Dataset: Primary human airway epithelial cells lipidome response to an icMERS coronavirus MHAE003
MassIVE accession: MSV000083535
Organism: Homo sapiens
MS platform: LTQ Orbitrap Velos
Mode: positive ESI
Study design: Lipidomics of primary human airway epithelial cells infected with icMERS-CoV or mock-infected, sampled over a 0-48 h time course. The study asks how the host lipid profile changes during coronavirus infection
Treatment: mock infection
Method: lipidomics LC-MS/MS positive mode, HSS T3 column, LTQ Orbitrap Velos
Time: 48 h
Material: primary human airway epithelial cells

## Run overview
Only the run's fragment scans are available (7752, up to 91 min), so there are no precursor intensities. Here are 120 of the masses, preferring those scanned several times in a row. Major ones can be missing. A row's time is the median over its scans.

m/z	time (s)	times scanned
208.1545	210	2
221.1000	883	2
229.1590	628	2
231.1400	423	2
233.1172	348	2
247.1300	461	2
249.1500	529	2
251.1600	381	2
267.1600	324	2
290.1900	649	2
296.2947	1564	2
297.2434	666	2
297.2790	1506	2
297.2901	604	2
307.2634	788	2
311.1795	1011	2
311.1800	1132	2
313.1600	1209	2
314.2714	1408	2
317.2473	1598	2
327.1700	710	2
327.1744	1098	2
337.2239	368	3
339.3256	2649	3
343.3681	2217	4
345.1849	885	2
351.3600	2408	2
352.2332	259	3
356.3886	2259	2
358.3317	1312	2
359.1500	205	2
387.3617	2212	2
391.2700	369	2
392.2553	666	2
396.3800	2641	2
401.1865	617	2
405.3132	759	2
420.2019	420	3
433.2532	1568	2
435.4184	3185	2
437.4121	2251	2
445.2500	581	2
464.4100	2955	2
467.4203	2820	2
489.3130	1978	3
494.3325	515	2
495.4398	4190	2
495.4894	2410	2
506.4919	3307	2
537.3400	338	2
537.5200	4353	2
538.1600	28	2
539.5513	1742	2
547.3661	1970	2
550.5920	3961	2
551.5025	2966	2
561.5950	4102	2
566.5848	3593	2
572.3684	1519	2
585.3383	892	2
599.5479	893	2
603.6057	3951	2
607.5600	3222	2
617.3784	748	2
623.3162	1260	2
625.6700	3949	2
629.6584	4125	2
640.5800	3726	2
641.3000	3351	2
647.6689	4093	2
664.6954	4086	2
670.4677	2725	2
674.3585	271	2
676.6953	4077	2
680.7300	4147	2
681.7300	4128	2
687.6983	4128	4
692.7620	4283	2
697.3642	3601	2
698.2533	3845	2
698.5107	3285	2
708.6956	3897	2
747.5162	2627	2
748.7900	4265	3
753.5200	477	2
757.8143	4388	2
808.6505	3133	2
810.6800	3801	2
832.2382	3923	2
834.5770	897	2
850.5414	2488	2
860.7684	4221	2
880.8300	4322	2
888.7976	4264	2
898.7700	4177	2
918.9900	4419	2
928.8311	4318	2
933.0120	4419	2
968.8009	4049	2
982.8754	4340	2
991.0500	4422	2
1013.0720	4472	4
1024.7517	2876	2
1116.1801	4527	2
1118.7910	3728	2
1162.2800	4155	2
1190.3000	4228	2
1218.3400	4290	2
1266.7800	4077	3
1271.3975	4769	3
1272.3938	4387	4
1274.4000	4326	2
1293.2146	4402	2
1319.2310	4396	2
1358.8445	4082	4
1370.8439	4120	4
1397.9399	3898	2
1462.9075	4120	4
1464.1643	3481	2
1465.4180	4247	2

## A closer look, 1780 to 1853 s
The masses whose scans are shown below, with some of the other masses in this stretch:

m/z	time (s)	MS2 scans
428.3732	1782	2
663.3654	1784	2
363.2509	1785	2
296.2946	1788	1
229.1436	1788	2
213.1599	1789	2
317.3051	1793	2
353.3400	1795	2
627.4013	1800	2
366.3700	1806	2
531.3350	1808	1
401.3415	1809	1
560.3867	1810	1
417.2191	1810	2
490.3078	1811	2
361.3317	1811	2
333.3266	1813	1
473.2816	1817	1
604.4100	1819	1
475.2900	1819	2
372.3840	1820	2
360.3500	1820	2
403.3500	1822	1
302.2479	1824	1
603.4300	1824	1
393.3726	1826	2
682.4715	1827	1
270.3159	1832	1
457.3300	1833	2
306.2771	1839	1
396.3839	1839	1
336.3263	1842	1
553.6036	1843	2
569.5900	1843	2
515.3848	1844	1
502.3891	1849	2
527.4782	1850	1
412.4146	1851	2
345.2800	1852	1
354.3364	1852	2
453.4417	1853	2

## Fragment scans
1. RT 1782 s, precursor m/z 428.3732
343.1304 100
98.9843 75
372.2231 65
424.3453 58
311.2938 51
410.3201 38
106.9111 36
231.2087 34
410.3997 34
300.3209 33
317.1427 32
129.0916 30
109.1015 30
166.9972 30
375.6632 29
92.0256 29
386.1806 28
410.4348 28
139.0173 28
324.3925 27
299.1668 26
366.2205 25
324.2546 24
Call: Tentative composition C25H50NO4+.

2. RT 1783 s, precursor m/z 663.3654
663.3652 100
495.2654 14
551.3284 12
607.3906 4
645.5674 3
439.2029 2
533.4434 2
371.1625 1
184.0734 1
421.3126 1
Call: Tentative composition C41H52NaO6+. Another ion of the same compound would help confirm this.

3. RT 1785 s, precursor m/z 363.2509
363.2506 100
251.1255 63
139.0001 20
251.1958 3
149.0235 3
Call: [M+Na]+ of C20H36O4, probably Bis(2-ethylhexyl), CCCCC(CC)COC(=O)C=CC(=O)OCC(CC)CCCC.
Assigned peaks: 139.0001 C4H4NaO4+; 251.1255 C12H20NaO4+; 363.2506 precursor
Structure candidates for C20H36O4 [M+Na]+, most likely first: Bis(2-ethylhexyl), CCCCC(CC)COC(=O)C=CC(=O)OCC(CC)CCCC (0.76); 2-Butenedioic acid (2Z)-, dioctyl ester, CCCCCCCCOC(=O)C=CC(=O)OCCCCCCCC (0.07); bis(6-methylheptyl) (Z)-but-2-enedioate, CC(C)CCCCCOC(=O)C=CC(=O)OCCCCCC(C)C (0.03); not listed (0.14)

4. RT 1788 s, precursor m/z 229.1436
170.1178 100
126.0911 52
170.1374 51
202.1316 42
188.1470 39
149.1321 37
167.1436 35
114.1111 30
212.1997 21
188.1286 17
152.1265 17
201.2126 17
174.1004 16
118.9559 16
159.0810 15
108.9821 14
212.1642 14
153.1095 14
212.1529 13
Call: Tentative composition C12H21O4+. A better scan would help confirm this.

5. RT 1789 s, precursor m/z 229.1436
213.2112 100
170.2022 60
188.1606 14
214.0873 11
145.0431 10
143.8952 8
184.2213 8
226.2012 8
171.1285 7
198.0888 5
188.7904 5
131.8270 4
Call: Tentative composition C12H21O4+. A better scan would help confirm this. Some main peaks are unassigned, so the spectrum may be mixed.

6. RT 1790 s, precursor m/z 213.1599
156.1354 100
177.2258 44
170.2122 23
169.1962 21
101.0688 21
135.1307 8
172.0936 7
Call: Tentative composition C11H21N2O2+. Some main peaks are unassigned, so the spectrum may be mixed.

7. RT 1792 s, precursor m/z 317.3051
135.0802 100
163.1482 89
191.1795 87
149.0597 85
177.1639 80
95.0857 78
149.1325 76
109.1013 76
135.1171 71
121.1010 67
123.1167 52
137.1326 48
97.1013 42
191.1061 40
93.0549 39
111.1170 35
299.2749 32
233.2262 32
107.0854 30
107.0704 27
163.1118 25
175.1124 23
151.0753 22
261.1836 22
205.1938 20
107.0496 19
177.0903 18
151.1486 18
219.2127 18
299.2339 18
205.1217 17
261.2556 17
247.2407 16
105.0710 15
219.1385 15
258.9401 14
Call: Tentative composition C19H41O3+. A better scan would help confirm this.
Assigned peaks: 93.0549 C3H9O3+; 95.0857 C7H11+; 97.1013 C7H13+; 107.0704 C4H11O3+; 107.0854 C8H11+; 109.1013 C8H13+; 111.1170 C8H15+; 121.1010 C9H13+; 123.1167 C9H15+; 135.1171 C10H15+; 137.1326 C10H17+; 149.1325 C11H17+; 151.1486 C11H19+; 163.1482 C12H19+; 233.2262 C17H29+; 247.2407 C18H31+

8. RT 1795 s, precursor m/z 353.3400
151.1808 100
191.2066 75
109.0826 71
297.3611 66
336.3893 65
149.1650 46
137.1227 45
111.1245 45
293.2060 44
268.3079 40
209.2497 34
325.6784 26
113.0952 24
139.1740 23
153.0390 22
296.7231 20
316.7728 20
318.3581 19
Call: Ion formula C23H45O2+; adduct and structure open. A better scan would help confirm this. Some main peaks are unassigned, so the spectrum may be mixed.

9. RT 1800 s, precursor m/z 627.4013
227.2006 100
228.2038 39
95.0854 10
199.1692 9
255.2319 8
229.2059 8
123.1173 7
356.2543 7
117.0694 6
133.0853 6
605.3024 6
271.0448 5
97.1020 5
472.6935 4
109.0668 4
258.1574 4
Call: Low-mass fragments fit 123.1173 C9H15+, 117.0694 C9H9+, 95.0854 C7H11+. No formula scored well. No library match.

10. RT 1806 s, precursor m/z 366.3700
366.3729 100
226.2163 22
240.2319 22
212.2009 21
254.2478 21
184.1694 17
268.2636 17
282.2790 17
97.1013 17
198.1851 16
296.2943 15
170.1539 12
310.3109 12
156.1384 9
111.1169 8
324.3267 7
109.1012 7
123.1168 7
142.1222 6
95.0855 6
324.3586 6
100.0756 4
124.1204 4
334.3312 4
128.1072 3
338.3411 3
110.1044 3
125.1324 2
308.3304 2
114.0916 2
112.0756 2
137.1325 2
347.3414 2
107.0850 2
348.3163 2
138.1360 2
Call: Likely formula C24H47NO ([M+H]+, ion C24H48NO+). Likely class: Fatty Acyls.
Assigned peaks: 95.0855 C7H11+; 97.1013 C7H13+; 100.0756 C5H10NO+; 107.0850 C8H11+; 109.1012 C8H13+; 111.1169 C8H15+; 112.0756 C6H10NO+; 114.0916 C6H12NO+; 123.1168 C9H15+; 125.1324 C9H17+; 128.1072 C7H14NO+; 137.1325 C10H17+; 142.1222 C8H16NO+; 156.1384 C9H18NO+; 170.1539 C10H20NO+; 184.1694 C11H22NO+; 198.1851 C12H24NO+; 212.2009 C13H26NO+; 226.2163 C14H28NO+; 240.2319 C15H30NO+; 254.2478 C16H32NO+; 268.2636 C17H34NO+ loss of C7H14; 282.2790 C18H36NO+ loss of C6H12; 296.2943 C19H38NO+ loss of C5H10; 308.3304 C21H42N+ loss of C3H6O; 310.3109 C20H40NO+ loss of C4H8; 324.3267 C21H42NO+ loss of C3H6; 338.3411 C22H44NO+ loss of C2H4; 366.3729 precursor

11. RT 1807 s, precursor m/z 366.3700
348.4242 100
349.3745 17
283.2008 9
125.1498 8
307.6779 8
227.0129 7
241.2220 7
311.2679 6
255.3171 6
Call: Ion formula C24H48NO+; adduct and structure open. A better scan would help confirm this. Some main peaks are unassigned, so the spectrum may be mixed.

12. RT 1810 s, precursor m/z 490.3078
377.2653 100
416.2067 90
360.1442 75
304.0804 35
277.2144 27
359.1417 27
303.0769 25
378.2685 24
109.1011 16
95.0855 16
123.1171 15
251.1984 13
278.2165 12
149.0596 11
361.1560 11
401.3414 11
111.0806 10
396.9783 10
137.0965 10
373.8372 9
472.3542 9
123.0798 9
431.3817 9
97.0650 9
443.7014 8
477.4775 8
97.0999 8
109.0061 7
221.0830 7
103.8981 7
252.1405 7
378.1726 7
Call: Low-mass fragments fit 137.0965 C9H13O+, 123.1171 C9H15+, 109.1011 C8H13+, 95.0855 C7H11+. No formula scored well. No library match.

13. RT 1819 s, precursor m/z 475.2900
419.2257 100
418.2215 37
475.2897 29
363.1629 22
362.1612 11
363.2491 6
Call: Candidate ion formulas, none certain: C24H43O9+, score 0.25. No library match.

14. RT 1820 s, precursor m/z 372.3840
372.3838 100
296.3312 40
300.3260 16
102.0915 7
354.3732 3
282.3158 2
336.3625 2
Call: Likely formula C23H49NO2 ([M+H]+, ion C23H50NO2+).
Assigned peaks: 102.0915 C5H12NO+; 282.3158 C19H40N+ loss of C4H10O2; 296.3312 C20H42N+ loss of C3H8O2; 300.3260 C19H42NO+ loss of C4H8O; 336.3625 C23H46N+ loss of 2 H2O; 354.3732 C23H48NO+ loss of H2O; 372.3838 precursor

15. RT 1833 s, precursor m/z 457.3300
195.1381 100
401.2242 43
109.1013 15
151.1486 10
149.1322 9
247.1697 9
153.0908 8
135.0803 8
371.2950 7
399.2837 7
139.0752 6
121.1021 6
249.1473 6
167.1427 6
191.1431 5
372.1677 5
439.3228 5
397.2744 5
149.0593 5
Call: Tentative composition C29H45O4+. A better scan would help confirm this.
Assigned peaks: 109.1013 C8H13+; 121.1021 C9H13+; 135.0803 C9H11O+; 139.0752 C8H11O2+; 149.0593 C9H9O2+; 149.1322 C11H17+; 151.1486 C11H19+; 153.0908 C9H13O2+; 167.1427 C11H19O+; 191.1431 C13H19O+; 195.1381 C12H19O2+; 247.1697 C16H23O2+; 249.1473 C15H21O3+; 371.2950 C25H39O2+ loss of C4H6O2; 397.2744 C26H37O3+ loss of C3H8O; 439.3228 C29H43O3+ loss of H2O

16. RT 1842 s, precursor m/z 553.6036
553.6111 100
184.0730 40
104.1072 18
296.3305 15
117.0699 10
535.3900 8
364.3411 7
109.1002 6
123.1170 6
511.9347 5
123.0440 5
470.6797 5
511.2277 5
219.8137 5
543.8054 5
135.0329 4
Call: Low-mass fragments fit 123.1170 C9H15+, 117.0699 C9H9+, 104.1072 C5H14NO+. Possible markers: 104.1072 (choline). No formula scored well. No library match.

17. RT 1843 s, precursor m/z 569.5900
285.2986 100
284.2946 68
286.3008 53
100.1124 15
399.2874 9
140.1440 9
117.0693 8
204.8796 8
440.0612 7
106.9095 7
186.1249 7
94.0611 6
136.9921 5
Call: Possibly a dimer of the ion at 285.2986. Low-mass fragments fit 140.1440 C9H18N+, 117.0693 C9H9+, 100.1124 C6H14N+. No formula scored well. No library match.

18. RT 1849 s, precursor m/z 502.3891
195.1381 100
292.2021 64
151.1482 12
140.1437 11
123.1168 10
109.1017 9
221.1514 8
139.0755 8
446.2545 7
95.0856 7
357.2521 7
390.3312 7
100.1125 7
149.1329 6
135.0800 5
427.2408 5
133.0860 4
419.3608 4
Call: Candidate ion formulas, none certain: C31H52NO4+, score 0.73. If C31H52NO4+: fragment formulas: 195.1381 C12H19O2+, 151.1482 C11H19+, 149.1329 C11H17+, 140.1437 C9H18N+, 139.0755 C8H11O2+, 135.0800 C9H11O+, 123.1168 C9H15+, 109.1017 C8H13+, 100.1125 C6H14N+, 95.0856 C7H11+. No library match.

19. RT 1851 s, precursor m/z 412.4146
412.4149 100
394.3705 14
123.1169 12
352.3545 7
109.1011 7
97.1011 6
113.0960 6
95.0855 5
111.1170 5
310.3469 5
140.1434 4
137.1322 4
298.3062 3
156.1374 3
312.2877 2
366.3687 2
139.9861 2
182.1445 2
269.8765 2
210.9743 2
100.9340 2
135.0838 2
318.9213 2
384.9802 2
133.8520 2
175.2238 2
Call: Tentative composition C26H54NO2+.
Assigned peaks: 95.0855 C7H11+; 97.1011 C7H13+; 109.1011 C8H13+; 111.1170 C8H15+; 113.0960 C7H13O+; 123.1169 C9H15+; 137.1322 C10H17+; 140.1434 C9H18N+; 156.1374 C9H18NO+; 310.3469 C21H44N+; 312.2877 C19H38NO2+; 412.4149 precursor
Structure candidates for C26H53NO2 [M+H]+, most likely first: 2-(icosylamino)-4-methylpentanoic acid, CCCCCCCCCCCCCCCCCCCCNC(CC(C)C)C(=O)O (0.24); CCCCCCCCCCCCCCCCCCCCNC(C(=O)O)C(C)CC (0.09); not listed (0.67)

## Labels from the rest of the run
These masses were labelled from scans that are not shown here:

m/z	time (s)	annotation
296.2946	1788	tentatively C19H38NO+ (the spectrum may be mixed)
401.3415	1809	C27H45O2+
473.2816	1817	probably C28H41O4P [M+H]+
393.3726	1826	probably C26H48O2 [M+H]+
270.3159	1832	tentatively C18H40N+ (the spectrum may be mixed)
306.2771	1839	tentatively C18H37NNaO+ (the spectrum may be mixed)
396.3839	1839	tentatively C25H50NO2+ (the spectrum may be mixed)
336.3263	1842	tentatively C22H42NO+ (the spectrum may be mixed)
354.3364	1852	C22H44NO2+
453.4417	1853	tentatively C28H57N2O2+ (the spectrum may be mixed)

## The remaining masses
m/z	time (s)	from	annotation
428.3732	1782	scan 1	tentatively C25H50NO4+
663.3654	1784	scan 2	tentatively C41H52NaO6+
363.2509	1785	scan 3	likely Bis(2-ethylhexyl), C20H36O4 [M+Na]+, usually a lab contaminant
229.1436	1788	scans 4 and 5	tentatively C12H21O4+
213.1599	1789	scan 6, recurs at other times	tentatively C11H21N2O2+ (the spectrum may be mixed) (perhaps background, or a peak's tail)
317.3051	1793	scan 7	tentatively C19H41O3+
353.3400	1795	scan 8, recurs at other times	probably C23H45O2+ (the spectrum may be mixed) (perhaps background, or a peak's tail)
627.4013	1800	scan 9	no label
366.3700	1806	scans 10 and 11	probably C24H47NO [M+H]+
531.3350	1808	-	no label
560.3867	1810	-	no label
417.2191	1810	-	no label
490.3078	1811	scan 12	no label
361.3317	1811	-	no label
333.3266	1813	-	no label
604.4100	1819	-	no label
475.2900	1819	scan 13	no label
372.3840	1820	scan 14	probably C23H49NO2 [M+H]+
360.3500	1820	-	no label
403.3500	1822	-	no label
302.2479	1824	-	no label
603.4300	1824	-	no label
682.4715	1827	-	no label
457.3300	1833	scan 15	tentatively C29H45O4+
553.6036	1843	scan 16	no label
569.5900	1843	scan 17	no label
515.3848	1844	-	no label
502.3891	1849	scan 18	no label
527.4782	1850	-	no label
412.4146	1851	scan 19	tentatively C26H54NO2+
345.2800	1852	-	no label